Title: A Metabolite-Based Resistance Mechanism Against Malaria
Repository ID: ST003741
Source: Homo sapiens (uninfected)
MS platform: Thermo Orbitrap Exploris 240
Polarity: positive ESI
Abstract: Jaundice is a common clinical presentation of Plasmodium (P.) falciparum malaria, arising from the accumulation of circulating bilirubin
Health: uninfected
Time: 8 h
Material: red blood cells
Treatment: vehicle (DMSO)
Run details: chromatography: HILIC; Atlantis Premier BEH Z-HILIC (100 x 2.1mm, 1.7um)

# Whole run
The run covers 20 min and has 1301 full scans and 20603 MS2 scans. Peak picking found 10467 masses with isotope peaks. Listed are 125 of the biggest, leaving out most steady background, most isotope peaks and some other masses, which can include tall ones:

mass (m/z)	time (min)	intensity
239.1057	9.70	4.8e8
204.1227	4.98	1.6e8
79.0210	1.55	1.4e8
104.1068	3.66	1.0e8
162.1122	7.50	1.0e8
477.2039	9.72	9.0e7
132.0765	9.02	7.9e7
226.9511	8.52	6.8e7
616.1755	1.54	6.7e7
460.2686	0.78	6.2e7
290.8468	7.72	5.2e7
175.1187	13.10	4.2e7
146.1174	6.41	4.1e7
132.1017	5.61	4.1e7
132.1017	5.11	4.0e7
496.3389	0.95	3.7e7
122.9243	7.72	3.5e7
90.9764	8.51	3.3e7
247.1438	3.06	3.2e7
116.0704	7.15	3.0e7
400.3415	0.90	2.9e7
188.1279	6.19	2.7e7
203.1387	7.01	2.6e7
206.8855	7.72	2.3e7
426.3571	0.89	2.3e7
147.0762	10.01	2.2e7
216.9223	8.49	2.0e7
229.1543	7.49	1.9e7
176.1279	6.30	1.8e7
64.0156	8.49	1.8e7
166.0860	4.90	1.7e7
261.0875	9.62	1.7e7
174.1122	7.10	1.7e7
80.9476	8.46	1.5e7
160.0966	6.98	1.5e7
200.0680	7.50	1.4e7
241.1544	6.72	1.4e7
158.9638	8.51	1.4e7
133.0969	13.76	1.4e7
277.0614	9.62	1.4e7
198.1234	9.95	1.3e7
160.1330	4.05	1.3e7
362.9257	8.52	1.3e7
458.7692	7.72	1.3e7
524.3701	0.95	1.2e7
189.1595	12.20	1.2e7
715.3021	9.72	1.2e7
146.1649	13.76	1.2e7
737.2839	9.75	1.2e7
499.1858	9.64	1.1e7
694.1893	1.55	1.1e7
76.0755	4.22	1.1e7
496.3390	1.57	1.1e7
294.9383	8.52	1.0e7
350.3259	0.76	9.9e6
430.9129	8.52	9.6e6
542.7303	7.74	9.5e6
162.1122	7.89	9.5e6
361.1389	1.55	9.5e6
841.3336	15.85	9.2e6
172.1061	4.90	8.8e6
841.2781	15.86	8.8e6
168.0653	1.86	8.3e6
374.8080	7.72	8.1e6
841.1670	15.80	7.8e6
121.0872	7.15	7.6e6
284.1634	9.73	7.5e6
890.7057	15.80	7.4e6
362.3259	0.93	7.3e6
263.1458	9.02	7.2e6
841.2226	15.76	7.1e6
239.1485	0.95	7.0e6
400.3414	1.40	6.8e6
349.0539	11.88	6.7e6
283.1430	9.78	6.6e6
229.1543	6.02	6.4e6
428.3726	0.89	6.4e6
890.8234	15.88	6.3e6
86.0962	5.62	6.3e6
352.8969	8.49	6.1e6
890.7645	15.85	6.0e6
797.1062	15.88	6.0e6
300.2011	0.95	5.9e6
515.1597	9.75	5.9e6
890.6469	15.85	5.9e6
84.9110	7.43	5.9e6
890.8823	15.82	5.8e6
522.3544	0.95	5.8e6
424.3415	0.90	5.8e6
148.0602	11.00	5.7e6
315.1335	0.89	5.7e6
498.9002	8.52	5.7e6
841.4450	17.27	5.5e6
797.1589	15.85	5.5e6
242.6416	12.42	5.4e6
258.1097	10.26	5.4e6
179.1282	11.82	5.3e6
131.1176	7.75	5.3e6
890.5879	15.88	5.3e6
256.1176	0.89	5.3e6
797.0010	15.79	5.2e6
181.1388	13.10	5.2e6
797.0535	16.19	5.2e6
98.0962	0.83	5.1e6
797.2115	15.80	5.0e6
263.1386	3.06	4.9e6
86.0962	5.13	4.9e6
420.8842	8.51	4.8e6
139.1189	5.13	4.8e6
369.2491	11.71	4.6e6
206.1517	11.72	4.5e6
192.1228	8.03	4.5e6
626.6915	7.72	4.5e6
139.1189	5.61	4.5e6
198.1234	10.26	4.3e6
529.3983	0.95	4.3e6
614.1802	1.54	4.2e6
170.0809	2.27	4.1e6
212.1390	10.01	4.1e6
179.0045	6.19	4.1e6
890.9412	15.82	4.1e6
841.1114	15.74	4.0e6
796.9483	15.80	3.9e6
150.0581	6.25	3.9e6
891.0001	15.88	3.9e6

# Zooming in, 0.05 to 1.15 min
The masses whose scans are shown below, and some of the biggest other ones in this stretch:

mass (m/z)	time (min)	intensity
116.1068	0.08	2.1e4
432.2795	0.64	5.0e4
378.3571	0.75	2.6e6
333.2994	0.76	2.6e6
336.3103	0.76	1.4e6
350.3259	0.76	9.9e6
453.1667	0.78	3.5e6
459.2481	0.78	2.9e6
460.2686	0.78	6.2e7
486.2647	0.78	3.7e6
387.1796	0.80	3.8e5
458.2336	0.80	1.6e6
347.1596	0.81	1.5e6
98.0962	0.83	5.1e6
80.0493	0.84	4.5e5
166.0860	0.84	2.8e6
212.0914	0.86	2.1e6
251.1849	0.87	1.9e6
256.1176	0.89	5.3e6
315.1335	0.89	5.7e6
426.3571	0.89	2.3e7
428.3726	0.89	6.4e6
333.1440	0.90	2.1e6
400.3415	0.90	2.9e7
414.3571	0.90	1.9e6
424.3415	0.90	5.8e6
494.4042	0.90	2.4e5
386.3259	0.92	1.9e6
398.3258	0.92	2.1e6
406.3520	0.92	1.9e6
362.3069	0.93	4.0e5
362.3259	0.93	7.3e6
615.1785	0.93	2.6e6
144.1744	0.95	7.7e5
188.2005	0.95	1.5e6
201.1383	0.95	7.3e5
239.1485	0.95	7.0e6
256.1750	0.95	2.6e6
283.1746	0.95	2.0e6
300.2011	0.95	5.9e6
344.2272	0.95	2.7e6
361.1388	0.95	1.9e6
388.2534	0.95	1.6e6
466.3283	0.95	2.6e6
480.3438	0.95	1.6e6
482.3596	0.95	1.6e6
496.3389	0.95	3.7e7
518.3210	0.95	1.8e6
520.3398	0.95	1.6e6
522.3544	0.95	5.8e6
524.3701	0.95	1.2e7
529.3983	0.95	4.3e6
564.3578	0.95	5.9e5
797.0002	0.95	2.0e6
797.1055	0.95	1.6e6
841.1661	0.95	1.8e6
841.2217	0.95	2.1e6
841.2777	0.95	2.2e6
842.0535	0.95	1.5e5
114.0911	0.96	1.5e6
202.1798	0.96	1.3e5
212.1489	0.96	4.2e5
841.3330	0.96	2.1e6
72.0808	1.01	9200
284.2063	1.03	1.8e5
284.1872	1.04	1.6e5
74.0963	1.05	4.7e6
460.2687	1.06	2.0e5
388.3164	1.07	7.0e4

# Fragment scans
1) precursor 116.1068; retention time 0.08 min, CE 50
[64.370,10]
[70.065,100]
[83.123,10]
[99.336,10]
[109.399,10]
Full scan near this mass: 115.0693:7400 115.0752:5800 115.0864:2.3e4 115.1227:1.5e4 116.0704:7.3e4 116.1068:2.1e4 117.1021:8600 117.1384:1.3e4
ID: Ion formula C6H14NO+; adduct and structure open. This scan alone may not settle the call. The spectrum may be mixed.
Assigned peaks:
70.065 C4H8N+ (C2H6O lost)

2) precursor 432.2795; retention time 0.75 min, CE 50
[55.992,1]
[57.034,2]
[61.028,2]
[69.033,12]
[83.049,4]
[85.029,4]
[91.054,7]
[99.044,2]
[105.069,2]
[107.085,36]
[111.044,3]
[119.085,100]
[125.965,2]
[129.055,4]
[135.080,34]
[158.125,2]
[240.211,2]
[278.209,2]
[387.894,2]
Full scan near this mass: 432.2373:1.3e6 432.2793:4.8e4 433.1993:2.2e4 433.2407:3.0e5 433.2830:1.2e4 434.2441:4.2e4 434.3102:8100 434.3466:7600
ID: Tentative composition C18H42NO10+. This scan alone may not settle the call. The spectrum may be mixed.
Assigned peaks:
135.080 C9H11O+
119.085 C9H11+
107.085 C8H11+
91.054 C7H7+
85.029 C4H5O2+
83.049 C5H7O+
69.033 C4H5O+

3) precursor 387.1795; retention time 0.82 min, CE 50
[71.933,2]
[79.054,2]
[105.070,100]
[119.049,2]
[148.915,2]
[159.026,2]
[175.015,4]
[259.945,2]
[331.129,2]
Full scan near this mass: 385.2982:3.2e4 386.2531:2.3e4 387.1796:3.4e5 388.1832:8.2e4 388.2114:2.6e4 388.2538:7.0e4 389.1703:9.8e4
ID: Tentatively Cc1ccc(C2OC3COC(c4ccc(C)cc4)OC3C(C(O)CO)O2)cc1 (C22H26O6, [M+H]+).
Candidates for C22H26O6 [M+H]+, with the chance of each:
Cc1ccc(C2OC3COC(c4ccc(C)cc4)OC3C(C(O)CO)O2)cc1, p=58%
none of these, p=42%
Assigned peaks:
105.070 C8H9+

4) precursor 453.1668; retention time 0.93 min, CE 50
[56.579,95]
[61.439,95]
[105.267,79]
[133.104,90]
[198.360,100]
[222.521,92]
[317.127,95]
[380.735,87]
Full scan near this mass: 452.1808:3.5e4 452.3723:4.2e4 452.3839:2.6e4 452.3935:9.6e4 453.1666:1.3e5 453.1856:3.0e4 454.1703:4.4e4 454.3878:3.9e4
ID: Tentative composition C24H30KO6+. Another ion of the same compound would help confirm this. Much of the strong signal is not assigned to this ion.

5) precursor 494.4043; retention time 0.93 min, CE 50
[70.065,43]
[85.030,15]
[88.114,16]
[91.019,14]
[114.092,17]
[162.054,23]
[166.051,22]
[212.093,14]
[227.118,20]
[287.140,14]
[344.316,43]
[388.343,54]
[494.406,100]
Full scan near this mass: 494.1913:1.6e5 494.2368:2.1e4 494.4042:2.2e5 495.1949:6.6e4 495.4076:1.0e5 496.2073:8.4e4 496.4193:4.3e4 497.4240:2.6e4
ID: Tentative composition C26H56NO7+. Another ion of the same compound would help confirm this.
Assigned peaks:
494.406 precursor
388.343 C22H46NO4+
344.316 C20H42NO3+
114.092 C6H12NO+
70.065 C4H8N+

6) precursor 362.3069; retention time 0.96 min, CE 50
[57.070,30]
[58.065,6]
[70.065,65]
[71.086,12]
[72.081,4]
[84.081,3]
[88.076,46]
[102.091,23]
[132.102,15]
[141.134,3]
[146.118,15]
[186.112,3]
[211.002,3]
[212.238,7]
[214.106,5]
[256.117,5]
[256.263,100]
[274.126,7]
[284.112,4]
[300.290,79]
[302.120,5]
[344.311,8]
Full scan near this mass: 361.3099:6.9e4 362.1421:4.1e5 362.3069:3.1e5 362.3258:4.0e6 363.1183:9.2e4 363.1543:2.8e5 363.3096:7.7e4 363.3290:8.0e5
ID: Tentative composition C23H40NO2+. The spectrum may be mixed.
Assigned peaks:
256.263 C16H34NO+
212.238 C14H30N+
146.118 C7H16NO2+
132.102 C6H14NO2+
102.091 C5H12NO+
88.076 C4H10NO+
72.081 C4H10N+
71.086 C5H11+
70.065 C4H8N+
58.065 C3H8N+
57.070 C4H9+

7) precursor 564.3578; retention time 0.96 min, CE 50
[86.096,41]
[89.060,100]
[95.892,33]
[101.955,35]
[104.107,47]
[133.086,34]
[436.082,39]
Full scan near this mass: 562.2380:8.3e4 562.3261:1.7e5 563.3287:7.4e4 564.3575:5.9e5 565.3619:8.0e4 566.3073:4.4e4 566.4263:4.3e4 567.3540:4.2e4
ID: Tentative composition C24H54NO13+. This scan alone may not settle the call.
Assigned peaks:
133.086 C6H13O3+
89.060 C4H9O2+

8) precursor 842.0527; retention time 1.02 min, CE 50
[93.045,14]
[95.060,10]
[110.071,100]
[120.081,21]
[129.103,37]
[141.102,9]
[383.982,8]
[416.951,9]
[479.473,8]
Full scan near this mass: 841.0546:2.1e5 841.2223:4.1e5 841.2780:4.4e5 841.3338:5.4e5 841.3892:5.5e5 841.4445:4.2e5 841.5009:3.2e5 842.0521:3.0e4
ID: Low-mass fragments fit 141.102 C7H13N2O+, 120.081 C8H10N+, 110.071 C5H8N3+, 93.045 C5H5N2+. Possible markers: 120.081 (phenylalanine immonium), 110.071 (histidine immonium). The spectrum may be mixed.

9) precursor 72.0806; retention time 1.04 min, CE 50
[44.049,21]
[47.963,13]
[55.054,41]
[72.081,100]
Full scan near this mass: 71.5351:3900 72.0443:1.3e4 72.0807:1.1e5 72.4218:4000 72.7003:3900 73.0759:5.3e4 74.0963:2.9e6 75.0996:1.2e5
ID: Ion C4H10N+, likely [M+H]+ of C4H9N; structure open.
Candidates for C4H9N [M+H]+, with the chance of each:
Pyrrolidine, C1CCNC1, p=18%
none of these, p=82%
Assigned peaks:
72.081 precursor
55.054 C4H7+ (NH3 lost)
44.049 C2H6N+ (C2H4 lost)

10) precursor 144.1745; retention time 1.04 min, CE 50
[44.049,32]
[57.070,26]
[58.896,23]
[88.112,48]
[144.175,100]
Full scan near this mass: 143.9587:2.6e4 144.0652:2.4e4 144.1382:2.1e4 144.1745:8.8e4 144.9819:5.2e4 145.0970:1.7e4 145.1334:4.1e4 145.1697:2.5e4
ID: Ion C9H22N+, likely [M+H]+ of C9H21N; structure open. Likely class: Organonitrogen compounds. The spectrum may be mixed.
Candidates for C9H21N [M+H]+, with the chance of each:
N-tert-butylpentan-2-amine, CCCC(C)NC(C)(C)C, p=7%
nonan-1-amine, CCCCCCCCCN, p=4%
none of these, p=89%
Assigned peaks:
144.175 precursor
88.112 C5H14N+ (C4H8 lost)
57.070 C4H9+ (C5H13N lost)
44.049 C2H6N+

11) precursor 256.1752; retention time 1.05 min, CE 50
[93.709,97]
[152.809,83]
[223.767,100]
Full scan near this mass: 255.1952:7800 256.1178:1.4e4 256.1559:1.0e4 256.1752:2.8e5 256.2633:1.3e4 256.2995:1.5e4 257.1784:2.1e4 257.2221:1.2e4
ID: Ion formula C10H26NO6+; adduct and structure open. Another ion of the same compound would help confirm this. Much of the strong signal is not assigned to this ion.

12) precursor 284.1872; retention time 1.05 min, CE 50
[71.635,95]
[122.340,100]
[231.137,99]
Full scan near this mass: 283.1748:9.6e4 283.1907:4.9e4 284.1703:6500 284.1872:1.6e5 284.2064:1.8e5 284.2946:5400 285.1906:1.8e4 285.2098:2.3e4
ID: Tentative composition C12H28NO6+. The selected precursor is its M+2 isotope peak. The spectrum may be mixed.

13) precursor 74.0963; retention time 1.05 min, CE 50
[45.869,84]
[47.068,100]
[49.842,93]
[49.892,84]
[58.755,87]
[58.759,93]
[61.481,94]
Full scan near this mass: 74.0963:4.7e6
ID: Ion formula C4H12N+; adduct and structure open. This scan alone may not settle the call. Much of the strong signal is not assigned to this ion.

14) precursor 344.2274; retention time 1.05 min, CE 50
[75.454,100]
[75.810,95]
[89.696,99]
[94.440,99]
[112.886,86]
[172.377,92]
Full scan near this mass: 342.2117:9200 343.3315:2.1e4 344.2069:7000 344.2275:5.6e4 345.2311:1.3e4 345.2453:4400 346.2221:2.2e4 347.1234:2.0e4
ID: Tentative composition C14H34NO8+. This scan alone may not settle the call. Much of the strong signal is not assigned to this ion.

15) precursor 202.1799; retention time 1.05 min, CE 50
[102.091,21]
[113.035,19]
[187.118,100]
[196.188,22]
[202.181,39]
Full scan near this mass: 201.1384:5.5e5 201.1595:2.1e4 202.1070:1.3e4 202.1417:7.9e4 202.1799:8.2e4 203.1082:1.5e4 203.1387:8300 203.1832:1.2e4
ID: Tentative composition C11H24NO2+. Much of the strong signal is not assigned to this ion. The spectrum may be mixed.

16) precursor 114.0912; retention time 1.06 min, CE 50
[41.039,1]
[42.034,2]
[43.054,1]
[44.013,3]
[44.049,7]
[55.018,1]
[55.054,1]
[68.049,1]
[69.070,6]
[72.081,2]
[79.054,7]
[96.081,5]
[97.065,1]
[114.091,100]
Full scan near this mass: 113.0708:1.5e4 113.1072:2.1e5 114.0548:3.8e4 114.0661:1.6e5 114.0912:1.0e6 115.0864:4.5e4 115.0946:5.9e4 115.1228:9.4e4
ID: Likely Caprolactam, OC1=NCCCCC1 (C6H11NO, [M+H]+). Likely class: Lactams.
Candidates for C6H11NO [M+H]+, with the chance of each:
Caprolactam, OC1=NCCCCC1, p=81%
Cyclohexanone oxime, ON=C1CCCCC1, p=9%
none of these, p=10%
Assigned peaks:
114.091 precursor
97.065 C6H9O+ (NH3 lost)
96.081 C6H10N+ (H2O lost)
79.054 C6H7+ (H2O + NH3 lost)
72.081 C4H10N+ (C2H2O lost)
69.070 C5H9+ (CH3NO lost)
68.049 C4H6N+ (C2H6O lost)
55.054 C4H7+ (C2H5NO lost)
55.018 C3H3O+ (C3H9N lost)
44.049 C2H6N+ (C4H6O lost)
44.013 CH2NO+ (C5H10 lost)
43.054 C3H7+ (C3H5NO lost)
42.034 C2H4N+ (C4H8O lost)
41.039 C3H5+ (C3H7NO lost)

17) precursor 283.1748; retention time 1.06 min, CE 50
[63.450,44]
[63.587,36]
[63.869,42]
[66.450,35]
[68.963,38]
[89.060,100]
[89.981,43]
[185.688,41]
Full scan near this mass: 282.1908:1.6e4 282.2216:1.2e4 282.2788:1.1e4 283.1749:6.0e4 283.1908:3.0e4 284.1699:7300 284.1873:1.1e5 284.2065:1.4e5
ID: Ion C12H27O7+, likely [M+H]+ of C12H26O7; structure open. Much of the strong signal is not assigned to this ion.

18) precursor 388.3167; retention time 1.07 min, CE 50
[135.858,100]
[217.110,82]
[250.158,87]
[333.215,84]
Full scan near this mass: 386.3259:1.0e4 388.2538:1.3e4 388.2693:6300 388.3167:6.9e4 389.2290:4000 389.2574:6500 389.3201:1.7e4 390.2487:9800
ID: Tentative composition C20H42N3O4+. Another ion of the same compound would help confirm this. Much of the strong signal is not assigned to this ion.

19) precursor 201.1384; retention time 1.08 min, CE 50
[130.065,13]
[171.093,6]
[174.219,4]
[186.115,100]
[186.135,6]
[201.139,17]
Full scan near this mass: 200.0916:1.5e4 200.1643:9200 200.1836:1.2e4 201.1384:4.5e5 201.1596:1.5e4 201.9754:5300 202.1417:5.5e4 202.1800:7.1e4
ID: Ion C13H17N2+, likely [M+H]+ of C13H16N2; structure open.
Assigned peaks:
201.139 precursor
186.115 C12H14N2+•
130.065 C9H8N+ (C4H9N lost)

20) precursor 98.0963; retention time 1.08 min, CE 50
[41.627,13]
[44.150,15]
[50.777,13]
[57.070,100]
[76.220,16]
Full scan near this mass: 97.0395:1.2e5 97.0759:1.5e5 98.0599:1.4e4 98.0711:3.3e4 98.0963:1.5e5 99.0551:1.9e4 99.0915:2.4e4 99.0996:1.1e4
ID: Ion formula C6H12N+; adduct and structure open. This scan alone may not settle the call.
Assigned peaks:
57.070 C4H9+ (C2H3N lost)

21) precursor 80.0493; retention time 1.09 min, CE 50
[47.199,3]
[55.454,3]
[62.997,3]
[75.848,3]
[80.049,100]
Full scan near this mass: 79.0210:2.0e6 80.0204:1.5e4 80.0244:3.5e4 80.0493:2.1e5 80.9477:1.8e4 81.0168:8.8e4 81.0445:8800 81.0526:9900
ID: Tentative composition C5H6N+. This scan alone may not settle the call.

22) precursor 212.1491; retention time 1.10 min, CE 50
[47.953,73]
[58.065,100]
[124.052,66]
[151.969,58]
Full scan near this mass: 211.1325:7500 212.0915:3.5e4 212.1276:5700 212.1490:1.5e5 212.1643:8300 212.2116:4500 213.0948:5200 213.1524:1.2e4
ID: Tentative composition C8H22NO5+.

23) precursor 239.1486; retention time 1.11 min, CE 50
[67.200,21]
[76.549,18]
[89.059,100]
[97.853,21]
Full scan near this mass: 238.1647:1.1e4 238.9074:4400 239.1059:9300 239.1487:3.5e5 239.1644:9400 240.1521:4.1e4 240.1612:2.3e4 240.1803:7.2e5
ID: Tentatively pentaethylene glycol, OCCOCCOCCOCCOCCO (C10H22O6, [M+H]+). This scan alone may not settle the call.
Candidates for C10H22O6 [M+H]+, with the chance of each:
pentaethylene glycol, OCCOCCOCCOCCOCCO, p=56%
none of these, p=44%
Assigned peaks:
89.059 C4H9O2+

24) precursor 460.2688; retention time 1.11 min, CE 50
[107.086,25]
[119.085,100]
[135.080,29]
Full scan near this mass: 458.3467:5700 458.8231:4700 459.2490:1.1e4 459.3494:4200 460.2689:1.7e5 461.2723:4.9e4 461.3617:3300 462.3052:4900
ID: Ion formula C26H38NO6+; adduct and structure open. This scan alone may not settle the call.
Assigned peaks:
135.080 C9H11O+
119.085 C9H11+
107.086 C8H11+

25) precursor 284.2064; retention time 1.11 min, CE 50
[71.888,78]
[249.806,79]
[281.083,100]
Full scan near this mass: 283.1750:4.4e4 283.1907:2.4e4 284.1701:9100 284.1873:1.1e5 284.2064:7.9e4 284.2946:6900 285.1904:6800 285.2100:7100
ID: Tentative composition C12H30NO6+. This scan alone may not settle the call. Much of the strong signal is not assigned to this ion. The spectrum may be mixed.

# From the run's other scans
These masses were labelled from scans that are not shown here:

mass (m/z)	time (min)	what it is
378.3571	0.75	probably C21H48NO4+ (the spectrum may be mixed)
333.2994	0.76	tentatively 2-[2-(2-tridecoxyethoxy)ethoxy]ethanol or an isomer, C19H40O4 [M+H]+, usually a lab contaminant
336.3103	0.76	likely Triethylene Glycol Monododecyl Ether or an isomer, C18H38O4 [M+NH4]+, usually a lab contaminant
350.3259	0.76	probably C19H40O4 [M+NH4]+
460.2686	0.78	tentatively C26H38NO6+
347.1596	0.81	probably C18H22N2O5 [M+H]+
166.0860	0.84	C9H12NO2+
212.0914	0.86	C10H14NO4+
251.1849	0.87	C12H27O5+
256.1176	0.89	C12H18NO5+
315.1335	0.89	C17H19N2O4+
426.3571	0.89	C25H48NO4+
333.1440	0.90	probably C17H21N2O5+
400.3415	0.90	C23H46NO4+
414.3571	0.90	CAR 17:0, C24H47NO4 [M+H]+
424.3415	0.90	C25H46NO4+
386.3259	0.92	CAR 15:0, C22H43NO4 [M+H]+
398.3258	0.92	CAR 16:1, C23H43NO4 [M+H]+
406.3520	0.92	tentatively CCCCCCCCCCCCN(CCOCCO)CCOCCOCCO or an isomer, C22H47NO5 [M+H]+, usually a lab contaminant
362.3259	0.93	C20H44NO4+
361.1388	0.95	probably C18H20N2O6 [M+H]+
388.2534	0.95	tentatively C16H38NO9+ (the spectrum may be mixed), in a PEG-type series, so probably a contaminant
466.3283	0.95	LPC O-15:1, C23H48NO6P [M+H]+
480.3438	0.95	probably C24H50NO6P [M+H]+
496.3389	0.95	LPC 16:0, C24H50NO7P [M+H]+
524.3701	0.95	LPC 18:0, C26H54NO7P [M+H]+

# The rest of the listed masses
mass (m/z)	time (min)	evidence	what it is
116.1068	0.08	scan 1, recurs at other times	probably C6H14NO+ (the spectrum may be mixed) (perhaps background, or a peak's tail)
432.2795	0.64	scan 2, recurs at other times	tentatively C18H42NO10+ (the spectrum may be mixed) (perhaps background, or a peak's tail)
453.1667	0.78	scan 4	tentatively C24H30KO6+ (the spectrum may be mixed)
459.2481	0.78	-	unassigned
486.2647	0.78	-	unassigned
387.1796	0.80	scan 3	tentatively Cc1ccc(C2OC3COC(c4ccc(C)cc4)OC3C(C(O)CO)O2)cc1, C22H26O6 [M+H]+
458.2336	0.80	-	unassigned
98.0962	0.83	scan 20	probably C6H12N+
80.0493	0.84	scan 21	tentatively C5H6N+
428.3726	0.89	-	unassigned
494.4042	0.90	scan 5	tentatively C26H56NO7+
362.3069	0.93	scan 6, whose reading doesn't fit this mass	unassigned
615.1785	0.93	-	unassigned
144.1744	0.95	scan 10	probably C9H21N [M+H]+ (the spectrum may be mixed)
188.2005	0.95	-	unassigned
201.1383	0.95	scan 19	probably C13H16N2 [M+H]+
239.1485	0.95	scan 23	tentatively pentaethylene glycol, C10H22O6 [M+H]+, usually a lab contaminant
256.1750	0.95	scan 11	probably C10H26NO6+ (the spectrum may be mixed), in a PEG-type series, so probably a contaminant
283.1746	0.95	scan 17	probably C12H26O7 [M+H]+ (the spectrum may be mixed)
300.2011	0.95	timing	probably [M+NH4]+ of the molecule that gives 283.1746 (C12H26O7)
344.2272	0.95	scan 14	tentatively C14H34NO8+ (the spectrum may be mixed), in a PEG-type series, so probably a contaminant
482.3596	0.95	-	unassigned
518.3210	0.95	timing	probably [M+Na]+ of the molecule that gives 496.3389 (LPC 16:0)
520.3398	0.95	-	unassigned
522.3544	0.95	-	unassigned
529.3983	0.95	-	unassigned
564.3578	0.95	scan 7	tentatively C24H54NO13+, in a PEG-type series, so probably a contaminant
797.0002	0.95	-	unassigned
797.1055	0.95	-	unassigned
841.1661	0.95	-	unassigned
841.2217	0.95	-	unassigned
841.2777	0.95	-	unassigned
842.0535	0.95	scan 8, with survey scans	probably an isotope peak of 841.0550
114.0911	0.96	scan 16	likely Caprolactam, C6H11NO [M+H]+, usually a lab contaminant
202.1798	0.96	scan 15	tentatively C11H24NO2+ (the spectrum may be mixed)
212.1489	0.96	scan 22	tentatively C8H22NO5+
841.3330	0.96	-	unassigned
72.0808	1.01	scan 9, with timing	C4H10N+, probably an in-source fragment of the molecule that gives 114.0911 (likely Caprolactam), usually a lab contaminant
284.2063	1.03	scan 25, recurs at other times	tentatively C12H30NO6+ (the spectrum may be mixed) (perhaps background, or a peak's tail)
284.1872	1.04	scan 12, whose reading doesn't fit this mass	unassigned
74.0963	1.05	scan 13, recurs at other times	probably C4H12N+ (the spectrum may be mixed) (perhaps background, or a peak's tail)
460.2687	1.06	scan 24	probably C26H38NO6+
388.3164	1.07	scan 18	tentatively C20H42N3O4+ (the spectrum may be mixed)

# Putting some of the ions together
- At 0.95 min, 2 masses probably come from one molecule, LPC 16:0 (C24H50NO7P): 496.3389 [M+H]+ and 518.3210 [M+Na]+.
- At 0.95 min, 2 masses probably come from one molecule, C12H26O7: 283.1746 [M+H]+ and 300.2011 [M+NH4]+.
- At 0.96 min, 2 masses probably come from one molecule, likely Caprolactam (C6H11NO), usually a lab contaminant: 114.0911 [M+H]+ and 72.0808 fragment.